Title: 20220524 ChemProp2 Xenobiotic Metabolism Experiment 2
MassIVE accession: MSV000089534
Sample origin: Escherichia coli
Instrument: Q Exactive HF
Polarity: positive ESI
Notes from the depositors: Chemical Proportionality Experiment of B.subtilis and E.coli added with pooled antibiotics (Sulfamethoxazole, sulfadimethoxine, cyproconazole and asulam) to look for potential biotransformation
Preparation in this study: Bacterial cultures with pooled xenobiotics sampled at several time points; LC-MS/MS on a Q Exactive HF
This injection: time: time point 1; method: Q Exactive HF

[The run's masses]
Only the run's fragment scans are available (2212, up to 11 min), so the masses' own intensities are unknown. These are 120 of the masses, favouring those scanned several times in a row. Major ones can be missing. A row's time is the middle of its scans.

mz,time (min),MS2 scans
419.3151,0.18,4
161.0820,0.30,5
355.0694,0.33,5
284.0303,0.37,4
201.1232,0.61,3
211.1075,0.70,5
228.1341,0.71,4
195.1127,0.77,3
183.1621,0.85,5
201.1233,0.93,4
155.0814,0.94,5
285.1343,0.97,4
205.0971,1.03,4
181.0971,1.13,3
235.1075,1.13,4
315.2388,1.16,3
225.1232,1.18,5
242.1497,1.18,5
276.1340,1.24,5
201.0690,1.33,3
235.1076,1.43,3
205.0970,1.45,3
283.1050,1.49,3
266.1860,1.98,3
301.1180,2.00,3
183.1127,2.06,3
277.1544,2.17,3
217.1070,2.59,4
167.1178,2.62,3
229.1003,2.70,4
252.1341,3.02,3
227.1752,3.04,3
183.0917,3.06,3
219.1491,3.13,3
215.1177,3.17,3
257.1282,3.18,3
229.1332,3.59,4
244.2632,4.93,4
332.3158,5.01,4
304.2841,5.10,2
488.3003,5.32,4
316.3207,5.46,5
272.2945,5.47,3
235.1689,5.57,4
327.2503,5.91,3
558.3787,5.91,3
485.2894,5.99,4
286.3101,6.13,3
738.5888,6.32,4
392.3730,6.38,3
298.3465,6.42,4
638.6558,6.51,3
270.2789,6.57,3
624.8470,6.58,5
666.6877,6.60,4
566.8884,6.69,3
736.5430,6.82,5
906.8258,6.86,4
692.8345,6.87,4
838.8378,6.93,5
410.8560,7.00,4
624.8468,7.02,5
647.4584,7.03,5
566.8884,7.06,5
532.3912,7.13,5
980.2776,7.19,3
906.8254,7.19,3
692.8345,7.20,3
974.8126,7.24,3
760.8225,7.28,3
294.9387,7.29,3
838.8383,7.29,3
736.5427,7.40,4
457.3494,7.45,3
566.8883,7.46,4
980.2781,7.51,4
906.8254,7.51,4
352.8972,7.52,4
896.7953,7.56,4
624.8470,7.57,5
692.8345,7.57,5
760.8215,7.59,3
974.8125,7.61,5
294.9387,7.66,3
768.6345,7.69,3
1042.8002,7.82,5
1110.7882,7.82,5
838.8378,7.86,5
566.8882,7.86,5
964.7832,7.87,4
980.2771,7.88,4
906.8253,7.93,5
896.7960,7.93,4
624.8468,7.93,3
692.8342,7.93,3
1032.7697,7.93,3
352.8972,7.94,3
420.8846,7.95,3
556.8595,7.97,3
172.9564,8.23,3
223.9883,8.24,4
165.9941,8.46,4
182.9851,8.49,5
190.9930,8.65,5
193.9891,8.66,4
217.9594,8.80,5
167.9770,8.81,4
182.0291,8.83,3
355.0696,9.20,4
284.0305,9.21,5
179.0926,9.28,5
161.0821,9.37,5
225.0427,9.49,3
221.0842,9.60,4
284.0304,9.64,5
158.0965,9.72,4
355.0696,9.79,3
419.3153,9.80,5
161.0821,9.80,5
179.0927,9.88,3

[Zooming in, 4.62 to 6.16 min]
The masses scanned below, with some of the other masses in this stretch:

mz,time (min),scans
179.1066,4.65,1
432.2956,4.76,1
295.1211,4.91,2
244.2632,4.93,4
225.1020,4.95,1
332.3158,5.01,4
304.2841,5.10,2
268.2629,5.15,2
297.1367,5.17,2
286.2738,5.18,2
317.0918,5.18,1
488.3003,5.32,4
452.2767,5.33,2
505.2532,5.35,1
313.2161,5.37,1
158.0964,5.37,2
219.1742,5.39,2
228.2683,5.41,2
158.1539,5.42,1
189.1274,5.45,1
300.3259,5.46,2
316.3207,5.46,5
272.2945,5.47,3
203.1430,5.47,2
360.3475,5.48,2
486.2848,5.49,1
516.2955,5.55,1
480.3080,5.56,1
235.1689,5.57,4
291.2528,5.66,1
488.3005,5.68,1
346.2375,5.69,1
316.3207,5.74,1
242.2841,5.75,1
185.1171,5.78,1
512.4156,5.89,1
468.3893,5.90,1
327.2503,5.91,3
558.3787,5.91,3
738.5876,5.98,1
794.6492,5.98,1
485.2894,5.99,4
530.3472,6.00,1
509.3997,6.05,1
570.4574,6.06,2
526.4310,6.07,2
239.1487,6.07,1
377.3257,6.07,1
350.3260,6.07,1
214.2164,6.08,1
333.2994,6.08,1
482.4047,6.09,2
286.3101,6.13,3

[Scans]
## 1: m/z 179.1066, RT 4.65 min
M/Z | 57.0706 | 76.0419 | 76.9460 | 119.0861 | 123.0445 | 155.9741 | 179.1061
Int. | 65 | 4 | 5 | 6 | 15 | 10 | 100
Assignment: Fragment formulas: 123.0445 C7H7O2+, 57.0706 C4H9+. C11H15O2+; most likely C11H14O2 as [M+H]+. No structure assigned. Confidence 0.98.
Structure candidates for C11H14O2 [M+H]+, most likely first:
4-tert-Butylbenzoic acid, CC(C)(C)c1ccc(C(=O)O)cc1, p=32%
5-tert-butyl-2-hydroxybenzaldehyde, CC(C)(C)c1ccc(O)c(C=O)c1, p=4%
other, p=64%

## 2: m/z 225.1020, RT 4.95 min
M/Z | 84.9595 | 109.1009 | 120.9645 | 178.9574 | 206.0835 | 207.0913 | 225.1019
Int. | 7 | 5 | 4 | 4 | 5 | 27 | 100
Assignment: The ion is C14H13N2O+. Confidence 0.97.

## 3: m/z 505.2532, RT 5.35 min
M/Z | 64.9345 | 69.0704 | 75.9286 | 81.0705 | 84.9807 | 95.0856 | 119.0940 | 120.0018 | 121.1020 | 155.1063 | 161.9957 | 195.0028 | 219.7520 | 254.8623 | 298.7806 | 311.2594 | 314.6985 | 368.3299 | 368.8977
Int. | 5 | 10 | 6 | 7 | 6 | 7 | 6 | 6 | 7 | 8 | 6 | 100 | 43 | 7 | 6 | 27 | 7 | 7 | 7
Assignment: Fragment formulas: 195.0028 C3H9NaO6P+, 155.1063 C9H15O2+, 69.0704 C5H9+. Probably LPG 16:1, C22H43O9P, as [M+Na]+. Confidence 0.71.

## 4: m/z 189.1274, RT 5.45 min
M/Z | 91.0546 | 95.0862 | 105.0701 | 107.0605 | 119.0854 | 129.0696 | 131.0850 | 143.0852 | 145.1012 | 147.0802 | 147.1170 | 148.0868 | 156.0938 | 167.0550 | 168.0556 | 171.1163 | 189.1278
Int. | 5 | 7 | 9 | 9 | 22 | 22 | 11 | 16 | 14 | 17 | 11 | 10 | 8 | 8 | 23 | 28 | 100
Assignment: The ion is C13H17O+. Confidence 1.00.

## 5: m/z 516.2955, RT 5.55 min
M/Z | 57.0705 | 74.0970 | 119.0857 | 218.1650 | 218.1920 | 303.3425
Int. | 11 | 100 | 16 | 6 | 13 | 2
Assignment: Fragments: 119.0857 C9H11+, 74.0970 C4H12N+. Formula only (level 4): C28H36F3N5O, [M+H]+.

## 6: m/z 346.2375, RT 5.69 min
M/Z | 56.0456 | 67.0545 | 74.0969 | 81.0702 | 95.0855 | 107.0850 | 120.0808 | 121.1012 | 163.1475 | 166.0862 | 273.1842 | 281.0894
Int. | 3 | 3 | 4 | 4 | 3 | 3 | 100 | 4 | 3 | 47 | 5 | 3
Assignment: C21H32NO3+; most likely C21H31NO3 as [M+H]+. No structure assigned. Confidence 0.82.

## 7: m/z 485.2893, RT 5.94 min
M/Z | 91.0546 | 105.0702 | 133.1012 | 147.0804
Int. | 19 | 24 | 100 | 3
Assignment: Assigned product ions: 133.1012 C10H13+, 105.0702 C8H9+, 91.0546 C7H7+. Likely CCCc1ccc(C2OC(C(O)CO)C3OC(c4ccc(CCC)cc4)OC(CCC)C3O2)cc1 (C29H40O6, [M+H]+). Confidence 0.87. Likely class: Benzene and substituted derivatives.
Structure candidates for C29H40O6 [M+H]+, most likely first:
CCCc1ccc(C2OC(C(O)CO)C3OC(c4ccc(CCC)cc4)OC(CCC)C3O2)cc1, p=87%
other, p=13%

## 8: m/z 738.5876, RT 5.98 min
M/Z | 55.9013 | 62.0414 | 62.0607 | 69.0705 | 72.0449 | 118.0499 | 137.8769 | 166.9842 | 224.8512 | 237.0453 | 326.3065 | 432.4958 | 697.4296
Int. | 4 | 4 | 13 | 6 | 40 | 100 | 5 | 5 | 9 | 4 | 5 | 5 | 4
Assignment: Tentative formulas, best first: C43H80NO8+, score 0.57. The first would be C43H79NO8 as [M+H]+. Assuming C43H80NO8+: fragments: 326.3065 C20H40NO2+, 118.0499 C4H8NO3+, 72.0449 C3H6NO+, 69.0705 C5H9+, 62.0607 C2H8NO+.

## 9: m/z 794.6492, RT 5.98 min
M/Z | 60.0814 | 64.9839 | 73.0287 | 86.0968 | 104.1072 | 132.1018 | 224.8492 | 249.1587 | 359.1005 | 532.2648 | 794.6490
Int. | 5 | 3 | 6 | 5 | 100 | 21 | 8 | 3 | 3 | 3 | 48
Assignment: Assigned product ions: 132.1018 C6H14NO2+, 104.1072 C5H14NO+. Tentative composition C47H88NO8+. Confidence 0.67.

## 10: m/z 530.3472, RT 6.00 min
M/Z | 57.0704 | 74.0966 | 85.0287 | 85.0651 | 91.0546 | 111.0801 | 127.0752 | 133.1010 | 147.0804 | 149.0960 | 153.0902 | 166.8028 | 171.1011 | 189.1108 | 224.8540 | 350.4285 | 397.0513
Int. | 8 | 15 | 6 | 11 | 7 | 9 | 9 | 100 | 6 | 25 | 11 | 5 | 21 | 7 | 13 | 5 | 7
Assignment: Fragment formulas: 171.1011 C9H15O3+, 153.0902 C9H13O2+, 149.0960 C10H13O+, 133.1010 C10H13+, 127.0752 C7H11O2+, 85.0651 C5H9O+. The ion is C31H48NO6+. Confidence 0.97.

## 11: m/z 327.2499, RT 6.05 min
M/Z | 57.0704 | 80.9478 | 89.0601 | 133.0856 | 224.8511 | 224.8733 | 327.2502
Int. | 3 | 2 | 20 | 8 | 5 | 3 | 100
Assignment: Tentatively 2-[2-(2-undecoxyethoxy)ethoxy]ethanol, CCCCCCCCCCCOCCOCCOCCO or a related isomer (C17H36O4, [M+Na]+). Confidence 0.56. Likely class: Organooxygen compounds. This ion alone may not settle the call.

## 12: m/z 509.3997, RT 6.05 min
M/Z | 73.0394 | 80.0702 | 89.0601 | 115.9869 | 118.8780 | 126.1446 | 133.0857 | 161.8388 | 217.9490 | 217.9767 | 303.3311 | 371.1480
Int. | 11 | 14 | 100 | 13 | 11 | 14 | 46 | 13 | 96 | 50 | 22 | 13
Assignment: Tentative composition C34H53O3+. A better scan would help confirm this.

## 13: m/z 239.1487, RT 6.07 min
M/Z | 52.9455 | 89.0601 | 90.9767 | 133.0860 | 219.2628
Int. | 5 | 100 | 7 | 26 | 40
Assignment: Tentatively pentaethylene glycol, OCCOCCOCCOCCOCCO (C10H22O6, [M+H]+). Confidence 0.67. Likely class: Organooxygen compounds.
Structure candidates for C10H22O6 [M+H]+, most likely first:
pentaethylene glycol, OCCOCCOCCOCCOCCO, p=67%
other, p=33%

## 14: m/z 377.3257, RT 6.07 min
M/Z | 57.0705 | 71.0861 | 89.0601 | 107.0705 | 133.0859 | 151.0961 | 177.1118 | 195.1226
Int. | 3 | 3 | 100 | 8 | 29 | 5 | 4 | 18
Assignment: Assigned product ions: 195.1226 C8H19O5+, 151.0961 C6H15O4+, 107.0705 C4H11O3+. Tentatively 2-[2-[2-(2-tridecoxyethoxy)ethoxy]ethoxy]ethanol, CCCCCCCCCCCCCOCCOCCOCCOCCO or a related isomer (C21H44O5, [M+H]+). Confidence 0.57. Likely class: Organooxygen compounds.

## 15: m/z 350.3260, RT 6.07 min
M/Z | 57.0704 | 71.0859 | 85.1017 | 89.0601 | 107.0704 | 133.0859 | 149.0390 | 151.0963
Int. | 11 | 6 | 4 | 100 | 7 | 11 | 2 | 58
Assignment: Peaks explained: 151.0963 C6H15O4+, 57.0704 C4H9+. Tentatively 2-[2-(2-tridecoxyethoxy)ethoxy]ethanol, CCCCCCCCCCCCCOCCOCCOCCO or a related isomer (C19H40O4, [M+NH4]+). Confidence 0.57. Likely class: Organooxygen compounds.

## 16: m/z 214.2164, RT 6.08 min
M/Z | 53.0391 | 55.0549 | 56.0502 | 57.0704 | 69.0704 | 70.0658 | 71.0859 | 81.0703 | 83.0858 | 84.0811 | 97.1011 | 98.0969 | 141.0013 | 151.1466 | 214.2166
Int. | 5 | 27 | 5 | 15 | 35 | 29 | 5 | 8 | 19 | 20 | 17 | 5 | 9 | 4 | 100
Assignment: Assigned ions: 70.0658 C4H8N+, 69.0704 C5H9+, 55.0549 C4H7+. C13H28NO+; most likely C13H27NO as [M+H]+. No structure assigned. Confidence 0.78.

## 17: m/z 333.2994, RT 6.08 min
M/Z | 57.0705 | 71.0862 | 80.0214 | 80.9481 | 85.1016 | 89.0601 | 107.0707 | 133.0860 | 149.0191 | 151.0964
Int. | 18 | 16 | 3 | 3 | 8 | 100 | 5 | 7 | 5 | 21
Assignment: Comes out with scan 15, and the two masses fit one molecule, C19H40O4, as [M+NH4]+ there and [M+H]+ here. Peaks explained: 151.0964 C6H15O4+, 71.0862 C5H11+, 57.0705 C4H9+. Tentatively 2-[2-(2-tridecoxyethoxy)ethoxy]ethanol, CCCCCCCCCCCCCOCCOCCOCCO or a related isomer (C19H40O4, [M+H]+). Confidence 0.64. Likely class: Organooxygen compounds.

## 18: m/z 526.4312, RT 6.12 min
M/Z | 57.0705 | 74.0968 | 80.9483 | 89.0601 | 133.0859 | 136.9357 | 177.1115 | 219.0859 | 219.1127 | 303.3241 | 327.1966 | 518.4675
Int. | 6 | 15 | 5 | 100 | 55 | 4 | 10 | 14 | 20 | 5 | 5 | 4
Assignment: Tentative composition C27H60NO8+. Confidence 0.62. Likely class: Organooxygen compounds.
Structure candidates for C27H56O8 [M+NH4]+, most likely first:
CCCCCCCCCCCCCOCCOCCOCCOCCOCCOCCOCCO, p=24%
CC(C)CCCCCCCCCCOCCOCCOCCOCCOCCOCCOCCO, p=3%
CCCCCCCCCCCC(C)OCCOCCOCCOCCOCCOCCOCCO (in silico), p=3%
other, p=70%

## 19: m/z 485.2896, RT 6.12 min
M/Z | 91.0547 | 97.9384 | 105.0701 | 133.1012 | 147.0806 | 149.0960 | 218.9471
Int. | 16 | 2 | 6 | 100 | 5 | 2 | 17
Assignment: Fragment formulas: 147.0806 C10H11O+, 133.1012 C10H13+, 105.0701 C8H9+, 91.0547 C7H7+. Likely CCCc1ccc(C2OC(C(O)CO)C3OC(c4ccc(CCC)cc4)OC(CCC)C3O2)cc1 (C29H40O6, [M+H]+). Confidence 0.85. Likely class: Benzene and substituted derivatives.
Structure candidates for C29H40O6 [M+H]+, most likely first:
CCCc1ccc(C2OC(C(O)CO)C3OC(c4ccc(CCC)cc4)OC(CCC)C3O2)cc1, p=85%
other, p=15%

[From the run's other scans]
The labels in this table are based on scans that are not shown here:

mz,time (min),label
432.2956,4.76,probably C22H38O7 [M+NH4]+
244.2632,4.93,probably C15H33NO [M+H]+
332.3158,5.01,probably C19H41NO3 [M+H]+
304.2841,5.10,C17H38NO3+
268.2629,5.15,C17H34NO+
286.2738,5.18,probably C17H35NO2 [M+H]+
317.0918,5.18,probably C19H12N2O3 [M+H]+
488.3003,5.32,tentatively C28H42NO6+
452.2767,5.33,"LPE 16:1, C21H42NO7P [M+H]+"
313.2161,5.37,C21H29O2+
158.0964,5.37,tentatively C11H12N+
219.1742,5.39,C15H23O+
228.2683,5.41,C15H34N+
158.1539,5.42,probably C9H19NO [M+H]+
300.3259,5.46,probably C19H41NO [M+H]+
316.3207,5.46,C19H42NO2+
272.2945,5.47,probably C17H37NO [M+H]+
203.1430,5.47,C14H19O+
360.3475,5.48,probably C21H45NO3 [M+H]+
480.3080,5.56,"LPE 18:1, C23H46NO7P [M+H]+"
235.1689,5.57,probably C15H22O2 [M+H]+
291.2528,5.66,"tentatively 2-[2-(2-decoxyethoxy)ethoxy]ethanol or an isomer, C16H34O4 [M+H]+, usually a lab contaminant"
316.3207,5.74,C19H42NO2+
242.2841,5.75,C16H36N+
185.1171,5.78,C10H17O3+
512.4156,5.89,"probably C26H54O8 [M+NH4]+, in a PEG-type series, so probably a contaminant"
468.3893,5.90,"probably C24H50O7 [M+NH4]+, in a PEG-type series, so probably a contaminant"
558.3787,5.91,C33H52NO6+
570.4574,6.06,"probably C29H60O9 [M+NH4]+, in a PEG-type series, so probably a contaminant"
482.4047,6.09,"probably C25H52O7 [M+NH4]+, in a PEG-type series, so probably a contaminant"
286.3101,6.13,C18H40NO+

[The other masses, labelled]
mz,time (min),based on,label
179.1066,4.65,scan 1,probably C11H14O2 [M+H]+
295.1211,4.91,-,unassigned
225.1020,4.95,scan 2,C14H13N2O+
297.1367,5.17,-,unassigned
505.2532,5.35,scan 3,"likely LPG 16:1, C22H43O9P [M+Na]+"
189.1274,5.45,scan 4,C13H17O+
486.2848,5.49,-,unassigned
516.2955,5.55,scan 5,probably C28H36F3N5O [M+H]+
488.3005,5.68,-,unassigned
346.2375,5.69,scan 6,probably C21H31NO3 [M+H]+
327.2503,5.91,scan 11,"tentatively 2-[2-(2-undecoxyethoxy)ethoxy]ethanol or an isomer, C17H36O4 [M+Na]+, usually a lab contaminant"
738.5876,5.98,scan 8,unassigned
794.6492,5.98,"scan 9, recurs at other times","tentatively C47H88NO8+ (perhaps background, or a peak's tail)"
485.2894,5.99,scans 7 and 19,"likely CCCc1ccc(C2OC(C(O)CO)C3OC(c4ccc(CCC)cc4)OC(CCC)C3O2)cc1, C29H40O6 [M+H]+"
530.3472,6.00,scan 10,C31H48NO6+
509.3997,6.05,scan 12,tentatively C34H53O3+
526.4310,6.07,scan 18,"tentatively C27H60NO8+, in a PEG-type series, so probably a contaminant"
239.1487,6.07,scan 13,"tentatively pentaethylene glycol, C10H22O6 [M+H]+, usually a lab contaminant"
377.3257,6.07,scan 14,"tentatively 2-[2-[2-(2-tridecoxyethoxy)ethoxy]ethoxy]ethanol or an isomer, C21H44O5 [M+H]+, usually a lab contaminant"
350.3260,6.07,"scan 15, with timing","probably [M+NH4]+ of the molecule that gives 333.2994 (tentatively 2-[2-(2-tridecoxyethoxy)ethoxy]ethanol or an isomer), usually a lab contaminant"
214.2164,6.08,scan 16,probably C13H27NO [M+H]+
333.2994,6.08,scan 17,"tentatively 2-[2-(2-tridecoxyethoxy)ethoxy]ethanol or an isomer, C19H40O4 [M+H]+, usually a lab contaminant"

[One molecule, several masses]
- At 6.08 min, 2 masses probably come from one molecule, tentatively 2-[2-(2-tridecoxyethoxy)ethoxy]ethanol or an isomer (C19H40O4), usually a lab contaminant: 333.2994 [M+H]+ and 350.3260 [M+NH4]+.